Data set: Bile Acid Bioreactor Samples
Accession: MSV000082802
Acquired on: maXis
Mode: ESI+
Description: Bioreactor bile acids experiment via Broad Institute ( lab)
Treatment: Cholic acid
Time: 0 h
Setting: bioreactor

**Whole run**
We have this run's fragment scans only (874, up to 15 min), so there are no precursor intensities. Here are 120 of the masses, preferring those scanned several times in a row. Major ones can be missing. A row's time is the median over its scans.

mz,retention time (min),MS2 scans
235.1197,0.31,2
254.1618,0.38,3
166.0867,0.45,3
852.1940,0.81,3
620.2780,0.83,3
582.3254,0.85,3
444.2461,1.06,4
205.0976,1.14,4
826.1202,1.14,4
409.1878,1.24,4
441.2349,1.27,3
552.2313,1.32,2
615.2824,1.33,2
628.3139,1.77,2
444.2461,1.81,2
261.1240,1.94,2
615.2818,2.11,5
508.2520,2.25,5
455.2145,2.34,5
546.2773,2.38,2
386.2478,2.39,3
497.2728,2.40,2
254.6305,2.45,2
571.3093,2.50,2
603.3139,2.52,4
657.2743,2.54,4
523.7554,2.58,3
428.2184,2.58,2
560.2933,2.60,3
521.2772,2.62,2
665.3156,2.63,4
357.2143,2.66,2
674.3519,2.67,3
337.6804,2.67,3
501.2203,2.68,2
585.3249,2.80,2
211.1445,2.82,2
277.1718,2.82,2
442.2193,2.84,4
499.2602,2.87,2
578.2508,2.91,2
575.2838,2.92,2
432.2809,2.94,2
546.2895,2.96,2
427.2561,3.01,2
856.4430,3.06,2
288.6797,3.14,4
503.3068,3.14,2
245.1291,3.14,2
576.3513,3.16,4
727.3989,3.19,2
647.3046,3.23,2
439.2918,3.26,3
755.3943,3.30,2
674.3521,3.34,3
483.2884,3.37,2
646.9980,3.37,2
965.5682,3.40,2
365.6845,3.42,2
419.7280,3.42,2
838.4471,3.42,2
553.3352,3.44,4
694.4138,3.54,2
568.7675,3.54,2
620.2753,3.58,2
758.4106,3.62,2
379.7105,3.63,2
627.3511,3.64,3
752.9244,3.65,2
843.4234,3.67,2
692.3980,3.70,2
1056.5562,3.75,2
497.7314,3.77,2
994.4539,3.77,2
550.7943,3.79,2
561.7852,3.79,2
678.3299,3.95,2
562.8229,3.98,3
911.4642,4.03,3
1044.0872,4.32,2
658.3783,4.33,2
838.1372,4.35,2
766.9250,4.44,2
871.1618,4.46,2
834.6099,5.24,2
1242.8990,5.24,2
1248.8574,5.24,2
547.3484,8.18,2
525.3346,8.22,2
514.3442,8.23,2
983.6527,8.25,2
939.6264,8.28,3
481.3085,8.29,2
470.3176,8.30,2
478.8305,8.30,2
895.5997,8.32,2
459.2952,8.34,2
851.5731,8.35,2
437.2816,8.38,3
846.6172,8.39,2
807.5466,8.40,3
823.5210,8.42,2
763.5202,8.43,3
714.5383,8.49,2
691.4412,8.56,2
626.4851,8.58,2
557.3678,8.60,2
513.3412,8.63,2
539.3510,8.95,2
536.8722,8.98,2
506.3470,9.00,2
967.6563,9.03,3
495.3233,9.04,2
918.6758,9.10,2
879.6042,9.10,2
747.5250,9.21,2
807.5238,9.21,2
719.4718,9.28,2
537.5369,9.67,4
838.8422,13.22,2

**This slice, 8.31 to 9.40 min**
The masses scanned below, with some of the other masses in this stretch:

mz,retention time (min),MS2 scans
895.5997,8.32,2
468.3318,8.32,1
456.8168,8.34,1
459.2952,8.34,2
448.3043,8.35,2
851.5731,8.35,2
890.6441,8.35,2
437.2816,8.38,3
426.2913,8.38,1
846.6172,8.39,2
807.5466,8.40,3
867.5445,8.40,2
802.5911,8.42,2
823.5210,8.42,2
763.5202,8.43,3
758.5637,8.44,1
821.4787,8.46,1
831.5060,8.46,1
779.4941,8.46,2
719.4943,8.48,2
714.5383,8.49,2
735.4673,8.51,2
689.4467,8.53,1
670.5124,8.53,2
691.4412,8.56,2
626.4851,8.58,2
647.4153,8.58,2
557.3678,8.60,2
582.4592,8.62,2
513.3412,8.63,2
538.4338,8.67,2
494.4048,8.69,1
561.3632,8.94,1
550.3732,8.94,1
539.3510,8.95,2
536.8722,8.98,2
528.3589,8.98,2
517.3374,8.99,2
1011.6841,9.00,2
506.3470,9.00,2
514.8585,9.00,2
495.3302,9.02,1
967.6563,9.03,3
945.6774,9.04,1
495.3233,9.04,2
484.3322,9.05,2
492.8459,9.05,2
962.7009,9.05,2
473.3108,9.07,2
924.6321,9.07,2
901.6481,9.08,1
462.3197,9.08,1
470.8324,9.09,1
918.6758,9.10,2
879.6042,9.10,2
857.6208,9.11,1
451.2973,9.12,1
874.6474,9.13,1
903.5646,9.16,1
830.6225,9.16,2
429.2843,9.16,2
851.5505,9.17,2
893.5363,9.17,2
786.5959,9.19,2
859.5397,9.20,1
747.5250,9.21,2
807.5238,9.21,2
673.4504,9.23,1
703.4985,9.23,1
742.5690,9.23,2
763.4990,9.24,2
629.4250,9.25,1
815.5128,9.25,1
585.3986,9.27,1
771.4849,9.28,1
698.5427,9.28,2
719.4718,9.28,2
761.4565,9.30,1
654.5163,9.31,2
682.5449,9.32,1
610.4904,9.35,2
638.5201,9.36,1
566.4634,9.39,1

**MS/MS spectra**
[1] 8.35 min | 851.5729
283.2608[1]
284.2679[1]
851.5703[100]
Tentatively CCCCCCCCCCCCCCCC(=O)OCCOCCOCCOCCOCCOCCOCCOCCOCCOCCOCCOCCOCCO or a related isomer (C42H84O15, [M+Na]+). Another ion of the same compound would help confirm this.
Peaks:
851.5703 precursor
283.2608 C18H35O2+

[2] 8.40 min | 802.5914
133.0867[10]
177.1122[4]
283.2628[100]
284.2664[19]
[M+NH4]+ of C40H80O14; probably CCCCCCCCCCCCCCCC(=O)OCCOCCOCCOCCOCCOCCOCCOCCOCCOCCOCCOCCO or a near isomer.
Peaks:
283.2628 C18H35O2+
177.1122 C8H17O4+
133.0867 C6H13O3+

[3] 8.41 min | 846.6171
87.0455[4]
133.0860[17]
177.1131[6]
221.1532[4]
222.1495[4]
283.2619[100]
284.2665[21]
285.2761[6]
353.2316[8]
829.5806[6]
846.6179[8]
Comes out with scan 1, and together they fit one molecule, C42H84O15, as [M+Na]+ there and [M+NH4]+ here. [M+NH4]+ of C42H84O15; probably CCCCCCCCCCCCCCCC(=O)OCCOCCOCCOCCOCCOCCOCCOCCOCCOCCOCCOCCOCCO or a near isomer.
Peaks:
846.6179 precursor
829.5806 C42H85O15+ (NH3 lost)
353.2316 C20H33O5+
285.2761 C18H37O2+
283.2619 C18H35O2+
222.1495 C13H20NO2+
221.1532 C14H21O2+
177.1131 C8H17O4+
133.0860 C6H13O3+
87.0455 C4H7O2+

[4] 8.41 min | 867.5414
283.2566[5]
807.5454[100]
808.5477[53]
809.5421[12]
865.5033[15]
Elutes with scan 3, and together they fit one molecule, C42H84O15, as [M+NH4]+ there and [M+K]+ here. That would make the ion C42H84KO15+.

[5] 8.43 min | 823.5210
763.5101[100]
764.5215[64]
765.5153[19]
Comes out with scan 2, and together they fit one molecule, C40H80O14, as [M+NH4]+ there and [M+K]+ here. That would make the ion C40H80KO14+.

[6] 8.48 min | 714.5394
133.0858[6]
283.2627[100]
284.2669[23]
[M+NH4]+ of C36H72O12; probably CCCCCCCCCCCCCCCC(=O)OCCOCCOCCOCCOCCOCCOCCOCCOCCOCCO or a near isomer. Class: Fatty Acyls.
Peaks:
283.2627 C18H35O2+
133.0858 C6H13O3+

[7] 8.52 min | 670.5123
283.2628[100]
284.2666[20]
[M+NH4]+ of C34H68O11; probably CCCCCCCCCCCCCCCC(=O)OCCOCCOCCOCCOCCOCCOCCOCCOCCO or a near isomer.
Peaks:
283.2628 C18H35O2+

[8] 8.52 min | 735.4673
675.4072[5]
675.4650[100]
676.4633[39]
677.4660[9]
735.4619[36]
Elutes with scan 6, and the two masses fit one molecule, C36H72O12, as [M+NH4]+ there and [M+K]+ here. The ion is then C36H72KO12+.

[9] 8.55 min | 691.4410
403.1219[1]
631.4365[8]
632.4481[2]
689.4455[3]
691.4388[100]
Elutes with scan 7, and together they fit one molecule, C34H68O11, as [M+NH4]+ there and [M+K]+ here. That would make the ion C34H68KO11+.

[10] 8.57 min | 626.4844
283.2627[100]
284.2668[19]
Tentatively CCCCCCCCCCCCCCCC(=O)OCCOCCOCCOCCOCCOCCOCCOCCO or a related isomer (C32H64O10, [M+NH4]+). Class: Fatty Acyls.
Peaks:
283.2627 C18H35O2+

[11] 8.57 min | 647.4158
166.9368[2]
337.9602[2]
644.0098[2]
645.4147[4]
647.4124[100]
Comes out with scan 10, and together they fit one molecule, C32H64O10, as [M+NH4]+ there and [M+K]+ here. The ion is then C32H64KO10+.

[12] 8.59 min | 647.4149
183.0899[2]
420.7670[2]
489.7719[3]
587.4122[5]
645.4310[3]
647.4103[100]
Elutes with scan 10, and together they fit one molecule, C32H64O10, as [M+NH4]+ there and [M+K]+ here. The ion is then C32H64KO10+.

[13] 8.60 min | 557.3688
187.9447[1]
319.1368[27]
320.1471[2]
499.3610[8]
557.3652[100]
[M+Na]+ of C28H54O9; probably CCCCCCCCCCCCCCCC(=O)OCCOCCOCCOCCOCCOCC(=O)O or a near isomer.

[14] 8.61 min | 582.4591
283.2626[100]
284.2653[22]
[M+NH4]+ of C30H60O9; probably CCCCCCCCCCCCCCCC(=O)OCCOCCOCCOCCOCCOCCOCCO or a near isomer.
Peaks:
283.2626 C18H35O2+

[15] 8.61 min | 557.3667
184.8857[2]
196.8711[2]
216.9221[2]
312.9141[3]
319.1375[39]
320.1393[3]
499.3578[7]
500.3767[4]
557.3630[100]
Tentatively CCCCCCCCCCCCCCCC(=O)OCCOCCOCCOCCOCCOCC(=O)O or a related isomer (C28H54O9, [M+Na]+). A better scan would help confirm this.

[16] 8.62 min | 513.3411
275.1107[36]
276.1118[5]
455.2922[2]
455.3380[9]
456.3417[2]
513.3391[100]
[M+Na]+ of C26H50O8; probably CCCCCCCCCCCCCCCC(=O)OCCOCCOCCOCCOCC(=O)O or a near isomer. Class: Carboxylic acids and derivatives.

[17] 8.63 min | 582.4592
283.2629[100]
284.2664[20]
[M+NH4]+ of C30H60O9; probably CCCCCCCCCCCCCCCC(=O)OCCOCCOCCOCCOCCOCCOCCO or a near isomer. Class: Fatty Acyls.
Peaks:
283.2629 C18H35O2+

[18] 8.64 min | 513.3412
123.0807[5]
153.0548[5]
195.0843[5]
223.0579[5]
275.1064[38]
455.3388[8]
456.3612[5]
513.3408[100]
Ion formula C26H50NaO8+; adduct and structure open. A better scan would help confirm this.

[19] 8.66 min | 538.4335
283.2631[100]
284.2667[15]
[M+NH4]+ of C28H56O8; probably CCCCCCCCCCCCCCCC(=O)OCCOCCOCCOCCOCCOCCO or a near isomer. Class: Fatty Acyls.
Peaks:
283.2631 C18H35O2+

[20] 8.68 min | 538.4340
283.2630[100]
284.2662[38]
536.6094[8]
Tentatively CCCCCCCCCCCCCCCC(=O)OCCOCCOCCOCCOCCOCCO or a related isomer (C28H56O8, [M+NH4]+). Class: Fatty Acyls. A better scan would help confirm this.
Peaks:
283.2630 C18H35O2+

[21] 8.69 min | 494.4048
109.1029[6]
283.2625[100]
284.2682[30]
Ion formula C26H56NO7+; adduct and structure open. A better scan would help confirm this. Some main peaks are unassigned, so the spectrum may be mixed.

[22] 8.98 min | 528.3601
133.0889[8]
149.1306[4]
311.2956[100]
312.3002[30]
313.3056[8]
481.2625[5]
Best ion formula, uncertain: C25H54NO8S+.
Peaks:
311.2956 C20H39O2+
149.1306 C11H17+
Structure candidates for C25H50O8S [M+NH4]+, most likely first:
CCCCCCCCCCCCCCCCCC(=O)OCCOCC(O)COCCS(=O)(=O)O (in silico), p=15%
other, p=85%

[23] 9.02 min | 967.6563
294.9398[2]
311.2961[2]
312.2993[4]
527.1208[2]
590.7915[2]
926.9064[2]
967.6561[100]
Ion C48H96NaO17+, likely [M+Na]+ of C48H96O17; structure open. Another ion of the same compound would help confirm this.
Peaks:
967.6561 precursor
311.2961 C20H39O2+

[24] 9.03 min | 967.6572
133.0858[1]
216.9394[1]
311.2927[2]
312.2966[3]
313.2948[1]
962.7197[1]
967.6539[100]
Best ion formula, uncertain: C48H96NaO17+. Another ion of the same compound would help confirm this.

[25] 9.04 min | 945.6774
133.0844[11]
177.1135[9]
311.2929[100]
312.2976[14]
Elutes with scan 23, and together they fit one molecule, C48H96O17, as [M+Na]+ there and [M+H]+ here. The ion is then C48H97O17+.
Peaks:
311.2929 C20H39O2+
177.1135 C8H17O4+
133.0844 C6H13O3+

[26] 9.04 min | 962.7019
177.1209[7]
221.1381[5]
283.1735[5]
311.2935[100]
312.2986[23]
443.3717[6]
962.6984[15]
Appears at about the same time as scan 23, and the two masses fit one molecule, C48H96O17, as [M+Na]+ there and [M+NH4]+ here. The ion is then C48H100NO17+.
Peaks:
962.6984 precursor
311.2935 C20H39O2+
283.1735 C12H27O7+
221.1381 C10H21O5+
Structure candidates for C48H96O17 [M+NH4]+, most likely first:
CCCCCCCCCCCCCCCCCC(=O)OCCOCCOCCOCCOCCOCCOCCOCCOCCOCCOCCOCCOCCOCCOCCO (in silico), p=16%
other, p=84%

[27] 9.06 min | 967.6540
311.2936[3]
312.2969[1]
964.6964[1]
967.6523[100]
Ion C48H96NaO17+, likely [M+Na]+ of C48H96O17; structure open. Another ion of the same compound would help confirm this.
Peaks:
967.6523 precursor
311.2936 C20H39O2+

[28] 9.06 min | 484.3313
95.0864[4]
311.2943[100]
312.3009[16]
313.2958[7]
Tentative formulas, best first: C26H46NO7+, score 0.08.

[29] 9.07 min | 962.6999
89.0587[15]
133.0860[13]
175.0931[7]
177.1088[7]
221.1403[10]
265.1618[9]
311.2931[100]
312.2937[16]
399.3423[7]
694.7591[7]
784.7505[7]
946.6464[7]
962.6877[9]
Appears at about the same time as scan 23, and together they fit one molecule, C48H96O17, as [M+Na]+ there and [M+NH4]+ here. That would make the ion C48H100NO17+.
Peaks:
962.6877 precursor
399.3423 C24H47O4+
311.2931 C20H39O2+
221.1403 C10H21O5+
133.0860 C6H13O3+
89.0587 C4H9O2+
Structure candidates for C48H96O17 [M+NH4]+, most likely first:
CCCCCCCCCCCCCCCCCC(=O)OCCOCCOCCOCCOCCOCCOCCOCCOCCOCCOCCOCCOCCOCCOCCO (in silico), p=16%
other, p=84%

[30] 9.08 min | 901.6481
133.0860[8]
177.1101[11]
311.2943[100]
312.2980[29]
Best ion formula, uncertain: C46H93O16+.
Peaks:
311.2943 C20H39O2+
177.1101 C8H17O4+
133.0860 C6H13O3+
Structure candidates for C46H92O16 [M+H]+, most likely first:
CCCCCCCCCCCCCCCCCC(=O)OCCOCCOCCOCCOCCOCCOCCOCCOCCOCCOCCOCCOCCOCCO, p=49%
other, p=51%

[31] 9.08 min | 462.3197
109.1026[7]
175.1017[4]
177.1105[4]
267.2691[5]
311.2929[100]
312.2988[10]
Best ion formula, uncertain: C27H44NO5+. A better scan would help confirm this.
Peaks:
311.2929 C20H39O2+ (C7H5NO3 lost)
267.2691 C18H35O+ (C9H9NO4 lost)
109.1026 C8H13+
Structure candidates for C27H40O5 [M+NH4]+, most likely first:
CC1CCC2(OC1)OC1CC3C4CCC5CC(O)CCC5(C)C4C(=O)C(=O)C3(C)C1C2C, p=6%
Nummularogenin, CC1CCC2(OC1)OC1CC3C4CCC5CC(O)C(=O)CC5(C)C4CC(=O)C3(C)C1C2C, p=4%
other, p=90%

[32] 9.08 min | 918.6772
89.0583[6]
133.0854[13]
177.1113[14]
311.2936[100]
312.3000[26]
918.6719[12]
Tentatively CCCCCCCCCCCCCCCCCC(=O)OCCOCCOCCOCCOCCOCCOCCOCCOCCOCCOCCOCCOCCOCCO or a related isomer (C46H92O16, [M+NH4]+).
Peaks:
918.6719 precursor
311.2936 C20H39O2+
177.1113 C8H17O4+
133.0854 C6H13O3+
89.0583 C4H9O2+

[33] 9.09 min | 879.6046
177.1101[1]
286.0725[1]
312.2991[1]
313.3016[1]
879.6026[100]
Best ion formula, uncertain: C44H88NaO15+. Another ion of the same compound would help confirm this.
Peaks:
879.6026 precursor
177.1101 C8H17O4+

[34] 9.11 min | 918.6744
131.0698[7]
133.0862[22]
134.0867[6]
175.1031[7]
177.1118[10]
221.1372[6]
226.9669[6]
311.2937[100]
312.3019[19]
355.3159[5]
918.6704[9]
Tentatively CCCCCCCCCCCCCCCCCC(=O)OCCOCCOCCOCCOCCOCCOCCOCCOCCOCCOCCOCCOCCOCCO or a related isomer (C46H92O16, [M+NH4]+).
Peaks:
918.6704 precursor
311.2937 C20H39O2+
221.1372 C10H21O5+
177.1118 C8H17O4+
133.0862 C6H13O3+
131.0698 C6H11O3+

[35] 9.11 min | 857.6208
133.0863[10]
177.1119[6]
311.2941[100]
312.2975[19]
Best ion formula, uncertain: C44H89O15+.
Peaks:
311.2941 C20H39O2+
177.1119 C8H17O4+
133.0863 C6H13O3+

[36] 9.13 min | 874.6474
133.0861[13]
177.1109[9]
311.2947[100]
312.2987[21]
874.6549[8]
Ion C44H92NO15+, likely [M+NH4]+ of C44H88O15; structure open. A better scan would help confirm this.
Peaks:
874.6549 precursor
311.2947 C20H39O2+
177.1109 C8H17O4+
133.0861 C6H13O3+
Structure candidates for C44H88O15 [M+NH4]+, most likely first:
CCCCCCCCCCCCCCCCCC(=O)OCCOCCOCCOCCOCCOCCOCCOCCOCCOCCOCCOCCOCCO (in silico), p=16%
other, p=84%

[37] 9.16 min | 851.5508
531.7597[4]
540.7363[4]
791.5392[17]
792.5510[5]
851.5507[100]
Ion formula C42H84KO14+; adduct and structure open. Another ion of the same compound would help confirm this.

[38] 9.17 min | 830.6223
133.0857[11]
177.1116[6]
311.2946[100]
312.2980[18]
[M+NH4]+ of C42H84O14; probably CCCCCCCCCCCCCCCCCC(=O)OCCOCCOCCOCCOCCOCCOCCOCCOCCOCCOCCOCCO or a near isomer. Class: Fatty Acyls.
Peaks:
311.2946 C20H39O2+
177.1116 C8H17O4+
133.0857 C6H13O3+

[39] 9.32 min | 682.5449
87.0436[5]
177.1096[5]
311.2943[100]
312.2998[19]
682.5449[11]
Tentatively CCCCCCCCCCCCCCCCCC(=O)OCCOCCOCCOCCOCCOCCOCCOCCOCC or a related isomer (C36H72O10, [M+NH4]+). Class: Fatty Acyls.
Peaks:
682.5449 precursor
311.2943 C20H39O2+
87.0436 C4H7O2+

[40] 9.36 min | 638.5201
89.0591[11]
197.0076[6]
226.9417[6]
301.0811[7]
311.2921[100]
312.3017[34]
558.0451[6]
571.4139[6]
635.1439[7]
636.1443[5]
[M+NH4]+ of C34H68O9; probably CCCCCCCCCCCCCCCCCC(=O)OCCOCCOCCOCCOCCOCCOCCOCC or a near isomer. Class: Fatty Acyls.
Peaks:
311.2921 C20H39O2+

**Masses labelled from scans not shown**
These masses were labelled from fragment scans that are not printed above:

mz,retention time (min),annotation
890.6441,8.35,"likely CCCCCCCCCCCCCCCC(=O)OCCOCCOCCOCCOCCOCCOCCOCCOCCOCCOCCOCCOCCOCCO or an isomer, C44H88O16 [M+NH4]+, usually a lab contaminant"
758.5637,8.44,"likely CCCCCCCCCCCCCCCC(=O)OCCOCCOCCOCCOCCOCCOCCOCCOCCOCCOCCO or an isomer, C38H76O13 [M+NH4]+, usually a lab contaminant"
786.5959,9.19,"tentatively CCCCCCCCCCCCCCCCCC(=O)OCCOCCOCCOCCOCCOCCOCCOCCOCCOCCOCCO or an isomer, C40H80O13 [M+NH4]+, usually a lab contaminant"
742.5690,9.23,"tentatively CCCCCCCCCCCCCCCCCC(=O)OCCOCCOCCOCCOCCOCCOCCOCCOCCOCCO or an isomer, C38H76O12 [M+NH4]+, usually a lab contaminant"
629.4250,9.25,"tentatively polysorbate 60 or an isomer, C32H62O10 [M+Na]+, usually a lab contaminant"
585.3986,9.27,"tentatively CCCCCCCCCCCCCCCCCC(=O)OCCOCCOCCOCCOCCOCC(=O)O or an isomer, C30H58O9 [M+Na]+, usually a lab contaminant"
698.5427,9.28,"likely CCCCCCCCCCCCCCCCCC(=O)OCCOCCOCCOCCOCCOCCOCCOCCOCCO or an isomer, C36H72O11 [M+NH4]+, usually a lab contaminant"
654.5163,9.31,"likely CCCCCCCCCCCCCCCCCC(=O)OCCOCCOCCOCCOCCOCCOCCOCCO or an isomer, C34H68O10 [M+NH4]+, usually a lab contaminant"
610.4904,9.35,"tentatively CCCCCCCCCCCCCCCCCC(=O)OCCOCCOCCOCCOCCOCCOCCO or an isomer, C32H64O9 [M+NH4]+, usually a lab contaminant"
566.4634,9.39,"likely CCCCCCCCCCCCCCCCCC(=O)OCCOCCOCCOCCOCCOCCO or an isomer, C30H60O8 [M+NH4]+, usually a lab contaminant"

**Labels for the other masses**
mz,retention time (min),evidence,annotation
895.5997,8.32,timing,"probably [M+Na]+ of the molecule that gives 890.6441 (C44H88O16), usually a lab contaminant"
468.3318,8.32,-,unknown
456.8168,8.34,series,"likely a PEG-type polymer or detergent, one of a series 44.026 Da apart in neutral mass"
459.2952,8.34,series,"likely a PEG-type polymer or detergent, one of a series 44.026 Da apart in neutral mass"
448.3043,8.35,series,"likely a PEG-type polymer or detergent, one of a series 44.026 Da apart in neutral mass"
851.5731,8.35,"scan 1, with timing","probably [M+Na]+ of the molecule that gives 846.6172 (C42H84O15), usually a lab contaminant"
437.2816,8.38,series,"likely a PEG-type polymer or detergent, one of a series 44.026 Da apart in neutral mass"
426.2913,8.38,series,"likely a PEG-type polymer or detergent, one of a series 44.026 Da apart in neutral mass"
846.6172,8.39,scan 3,"likely CCCCCCCCCCCCCCCC(=O)OCCOCCOCCOCCOCCOCCOCCOCCOCCOCCOCCOCCOCCO or an isomer, C42H84O15 [M+NH4]+, usually a lab contaminant"
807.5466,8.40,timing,"probably [M+Na]+ of the molecule that gives 802.5911 (C40H80O14), usually a lab contaminant"
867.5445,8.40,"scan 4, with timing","probably [M+K]+ of the molecule that gives 846.6172 (C42H84O15), usually a lab contaminant"
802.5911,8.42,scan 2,"likely CCCCCCCCCCCCCCCC(=O)OCCOCCOCCOCCOCCOCCOCCOCCOCCOCCOCCOCCO or an isomer, C40H80O14 [M+NH4]+, usually a lab contaminant"
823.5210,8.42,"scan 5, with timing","probably [M+K]+ of the molecule that gives 802.5911 (C40H80O14), usually a lab contaminant"
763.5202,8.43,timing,"probably [M+Na]+ of the molecule that gives 758.5637 (C38H76O13), usually a lab contaminant"
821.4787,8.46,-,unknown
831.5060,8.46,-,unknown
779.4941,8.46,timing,"probably [M+K]+ of the molecule that gives 758.5637 (C38H76O13), usually a lab contaminant"
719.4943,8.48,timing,"probably [M+Na]+ of the molecule that gives 714.5383 (C36H72O12), usually a lab contaminant"
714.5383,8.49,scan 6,"likely CCCCCCCCCCCCCCCC(=O)OCCOCCOCCOCCOCCOCCOCCOCCOCCOCCO or an isomer, C36H72O12 [M+NH4]+, usually a lab contaminant"
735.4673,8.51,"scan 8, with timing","probably [M+K]+ of the molecule that gives 714.5383 (C36H72O12), usually a lab contaminant"
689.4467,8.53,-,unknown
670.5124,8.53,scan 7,"likely CCCCCCCCCCCCCCCC(=O)OCCOCCOCCOCCOCCOCCOCCOCCOCCO or an isomer, C34H68O11 [M+NH4]+, usually a lab contaminant"
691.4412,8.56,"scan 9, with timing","probably [M+K]+ of the molecule that gives 670.5124 (C34H68O11), usually a lab contaminant"
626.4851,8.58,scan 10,"tentatively CCCCCCCCCCCCCCCC(=O)OCCOCCOCCOCCOCCOCCOCCOCCO or an isomer, C32H64O10 [M+NH4]+, usually a lab contaminant"
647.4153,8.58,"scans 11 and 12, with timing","probably [M+K]+ of the molecule that gives 626.4851 (C32H64O10), usually a lab contaminant"
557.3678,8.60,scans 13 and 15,"likely CCCCCCCCCCCCCCCC(=O)OCCOCCOCCOCCOCCOCC(=O)O or an isomer, C28H54O9 [M+Na]+, usually a lab contaminant"
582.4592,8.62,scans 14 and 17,"likely CCCCCCCCCCCCCCCC(=O)OCCOCCOCCOCCOCCOCCOCCO or an isomer, C30H60O9 [M+NH4]+, usually a lab contaminant"
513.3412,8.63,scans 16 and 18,"likely CCCCCCCCCCCCCCCC(=O)OCCOCCOCCOCCOCC(=O)O or an isomer, C26H50O8 [M+Na]+, usually a lab contaminant"
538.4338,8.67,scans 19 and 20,"likely CCCCCCCCCCCCCCCC(=O)OCCOCCOCCOCCOCCOCCO or an isomer, C28H56O8 [M+NH4]+, usually a lab contaminant"
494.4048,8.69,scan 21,"probably C26H56NO7+ (the spectrum may be mixed), in a PEG-type series, so probably a contaminant"
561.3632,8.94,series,"likely a PEG-type polymer or detergent, one of a series 44.026 Da apart in neutral mass"
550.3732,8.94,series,"likely a PEG-type polymer or detergent, one of a series 44.026 Da apart in neutral mass"
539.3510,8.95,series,"likely a PEG-type polymer or detergent, one of a series 44.026 Da apart in neutral mass"
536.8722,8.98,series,"likely a PEG-type polymer or detergent, one of a series 44.026 Da apart in neutral mass"
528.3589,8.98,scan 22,"tentatively C25H54NO8S+, in a PEG-type series, so probably a contaminant"
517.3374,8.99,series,"likely a PEG-type polymer or detergent, one of a series 44.026 Da apart in neutral mass"
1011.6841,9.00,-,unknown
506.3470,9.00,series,"likely a PEG-type polymer or detergent, one of a series 44.026 Da apart in neutral mass"
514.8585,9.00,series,"likely a PEG-type polymer or detergent, one of a series 44.026 Da apart in neutral mass"
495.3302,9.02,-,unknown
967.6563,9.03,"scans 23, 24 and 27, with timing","probably [M+Na]+ of the molecule that gives 962.7009 (C48H96O17), in a PEG-type series, so probably a contaminant"
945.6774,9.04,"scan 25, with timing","probably [M+H]+ of the molecule that gives 962.7009 (C48H96O17), in a PEG-type series, so probably a contaminant"
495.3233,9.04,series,"likely a PEG-type polymer or detergent, one of a series 44.026 Da apart in neutral mass"
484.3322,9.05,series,"likely a PEG-type polymer or detergent, one of a series 44.026 Da apart in neutral mass"
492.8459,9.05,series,"likely a PEG-type polymer or detergent, one of a series 44.026 Da apart in neutral mass"
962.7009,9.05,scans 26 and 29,"probably C48H96O17 [M+NH4]+, in a PEG-type series, so probably a contaminant"
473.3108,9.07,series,"likely a PEG-type polymer or detergent, one of a series 44.026 Da apart in neutral mass"
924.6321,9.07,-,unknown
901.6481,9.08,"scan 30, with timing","probably [M+H]+ of the molecule that gives 918.6758 (C46H92O16), usually a lab contaminant"
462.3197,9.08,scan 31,"tentatively C27H44NO5+, in a PEG-type series, so probably a contaminant"
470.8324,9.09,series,"likely a PEG-type polymer or detergent, one of a series 44.026 Da apart in neutral mass"
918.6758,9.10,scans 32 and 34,"tentatively CCCCCCCCCCCCCCCCCC(=O)OCCOCCOCCOCCOCCOCCOCCOCCOCCOCCOCCOCCOCCOCCO or an isomer, C46H92O16 [M+NH4]+, usually a lab contaminant"
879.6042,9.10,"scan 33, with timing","probably [M+Na]+ of the molecule that gives 874.6474 (C44H88O15), in a PEG-type series, so probably a contaminant"
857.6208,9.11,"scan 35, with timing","probably [M+H]+ of the molecule that gives 874.6474 (C44H88O15), in a PEG-type series, so probably a contaminant"
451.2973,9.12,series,"likely a PEG-type polymer or detergent, one of a series 44.026 Da apart in neutral mass"
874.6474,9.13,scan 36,"probably C44H88O15 [M+NH4]+, in a PEG-type series, so probably a contaminant"
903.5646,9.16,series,"likely a PEG-type polymer or detergent, one of a series 44.026 Da apart in neutral mass"
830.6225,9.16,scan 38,"likely CCCCCCCCCCCCCCCCCC(=O)OCCOCCOCCOCCOCCOCCOCCOCCOCCOCCOCCOCCO or an isomer, C42H84O14 [M+NH4]+, usually a lab contaminant"
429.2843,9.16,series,"likely a PEG-type polymer or detergent, one of a series 44.026 Da apart in neutral mass"
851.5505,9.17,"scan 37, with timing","probably [M+K]+ of the molecule that gives 830.6225 (C42H84O14), usually a lab contaminant"
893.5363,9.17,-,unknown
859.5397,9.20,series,"likely a PEG-type polymer or detergent, one of a series 44.026 Da apart in neutral mass"
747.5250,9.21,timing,"probably [M+Na]+ of the molecule that gives 742.5690 (C38H76O12), usually a lab contaminant"
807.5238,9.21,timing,"probably [M+K]+ of the molecule that gives 786.5959 (C40H80O13), usually a lab contaminant"
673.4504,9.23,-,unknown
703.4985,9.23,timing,"probably [M+Na]+ of the molecule that gives 698.5427 (C36H72O11), usually a lab contaminant"
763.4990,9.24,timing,"probably [M+K]+ of the molecule that gives 742.5690 (C38H76O12), usually a lab contaminant"
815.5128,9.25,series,"likely a PEG-type polymer or detergent, one of a series 44.026 Da apart in neutral mass"
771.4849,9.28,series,"likely a PEG-type polymer or detergent, one of a series 44.026 Da apart in neutral mass"
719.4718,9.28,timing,"probably [M+K]+ of the molecule that gives 698.5427 (C36H72O11), usually a lab contaminant"
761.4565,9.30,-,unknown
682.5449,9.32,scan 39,"tentatively CCCCCCCCCCCCCCCCCC(=O)OCCOCCOCCOCCOCCOCCOCCOCCOCC or an isomer, C36H72O10 [M+NH4]+, usually a lab contaminant"
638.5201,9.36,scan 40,"likely CCCCCCCCCCCCCCCCCC(=O)OCCOCCOCCOCCOCCOCCOCCOCC or an isomer, C34H68O9 [M+NH4]+, usually a lab contaminant"

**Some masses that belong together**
- At 8.35 min, 2 masses probably come from one molecule, likely CCCCCCCCCCCCCCCC(=O)OCCOCCOCCOCCOCCOCCOCCOCCOCCOCCOCCOCCOCCOCCO or an isomer (C44H88O16), usually a lab contaminant: 890.6441 [M+NH4]+ and 895.5997 [M+Na]+.
- At 8.39 min, 3 masses probably come from one molecule, likely CCCCCCCCCCCCCCCC(=O)OCCOCCOCCOCCOCCOCCOCCOCCOCCOCCOCCOCCOCCO or an isomer (C42H84O15), usually a lab contaminant: 846.6172 [M+NH4]+, 851.5731 [M+Na]+ and 867.5445 [M+K]+.
- At 8.42 min, 3 masses probably come from one molecule, likely CCCCCCCCCCCCCCCC(=O)OCCOCCOCCOCCOCCOCCOCCOCCOCCOCCOCCOCCO or an isomer (C40H80O14), usually a lab contaminant: 802.5911 [M+NH4]+, 807.5466 [M+Na]+ and 823.5210 [M+K]+.
- At 8.44 min, 3 masses probably come from one molecule, likely CCCCCCCCCCCCCCCC(=O)OCCOCCOCCOCCOCCOCCOCCOCCOCCOCCOCCO or an isomer (C38H76O13), usually a lab contaminant: 758.5637 [M+NH4]+, 763.5202 [M+Na]+ and 779.4941 [M+K]+.
- At 8.49 min, 3 masses probably come from one molecule, likely CCCCCCCCCCCCCCCC(=O)OCCOCCOCCOCCOCCOCCOCCOCCOCCOCCO or an isomer (C36H72O12), usually a lab contaminant: 714.5383 [M+NH4]+, 719.4943 [M+Na]+ and 735.4673 [M+K]+.
- At 8.53 min, 2 masses probably come from one molecule, likely CCCCCCCCCCCCCCCC(=O)OCCOCCOCCOCCOCCOCCOCCOCCOCCO or an isomer (C34H68O11), usually a lab contaminant: 670.5124 [M+NH4]+ and 691.4412 [M+K]+.
- At 8.58 min, 2 masses probably come from one molecule, tentatively CCCCCCCCCCCCCCCC(=O)OCCOCCOCCOCCOCCOCCOCCOCCO or an isomer (C32H64O10), usually a lab contaminant: 626.4851 [M+NH4]+ and 647.4153 [M+K]+.
- At 9.05 min, 3 masses probably come from one molecule, C48H96O17, in a PEG-type series, so probably a contaminant: 962.7009 [M+NH4]+, 945.6774 [M+H]+ and 967.6563 [M+Na]+.
- At 9.10 min, 2 masses probably come from one molecule, tentatively CCCCCCCCCCCCCCCCCC(=O)OCCOCCOCCOCCOCCOCCOCCOCCOCCOCCOCCOCCOCCOCCO or an isomer (C46H92O16), usually a lab contaminant: 918.6758 [M+NH4]+ and 901.6481 [M+H]+.
- At 9.13 min, 3 masses probably come from one molecule, C44H88O15, in a PEG-type series, so probably a contaminant: 874.6474 [M+NH4]+, 857.6208 [M+H]+ and 879.6042 [M+Na]+.
- At 9.16 min, 2 masses probably come from one molecule, likely CCCCCCCCCCCCCCCCCC(=O)OCCOCCOCCOCCOCCOCCOCCOCCOCCOCCOCCOCCO or an isomer (C42H84O14), usually a lab contaminant: 830.6225 [M+NH4]+ and 851.5505 [M+K]+.
- At 9.19 min, 2 masses probably come from one molecule, tentatively CCCCCCCCCCCCCCCCCC(=O)OCCOCCOCCOCCOCCOCCOCCOCCOCCOCCOCCO or an isomer (C40H80O13), usually a lab contaminant: 786.5959 [M+NH4]+ and 807.5238 [M+K]+.
- At 9.23 min, 3 masses probably come from one molecule, tentatively CCCCCCCCCCCCCCCCCC(=O)OCCOCCOCCOCCOCCOCCOCCOCCOCCOCCO or an isomer (C38H76O12), usually a lab contaminant: 742.5690 [M+NH4]+, 747.5250 [M+Na]+ and 763.4990 [M+K]+.
- At 9.28 min, 3 masses probably come from one molecule, likely CCCCCCCCCCCCCCCCCC(=O)OCCOCCOCCOCCOCCOCCOCCOCCOCCO or an isomer (C36H72O11), usually a lab contaminant: 698.5427 [M+NH4]+, 703.4985 [M+Na]+ and 719.4718 [M+K]+.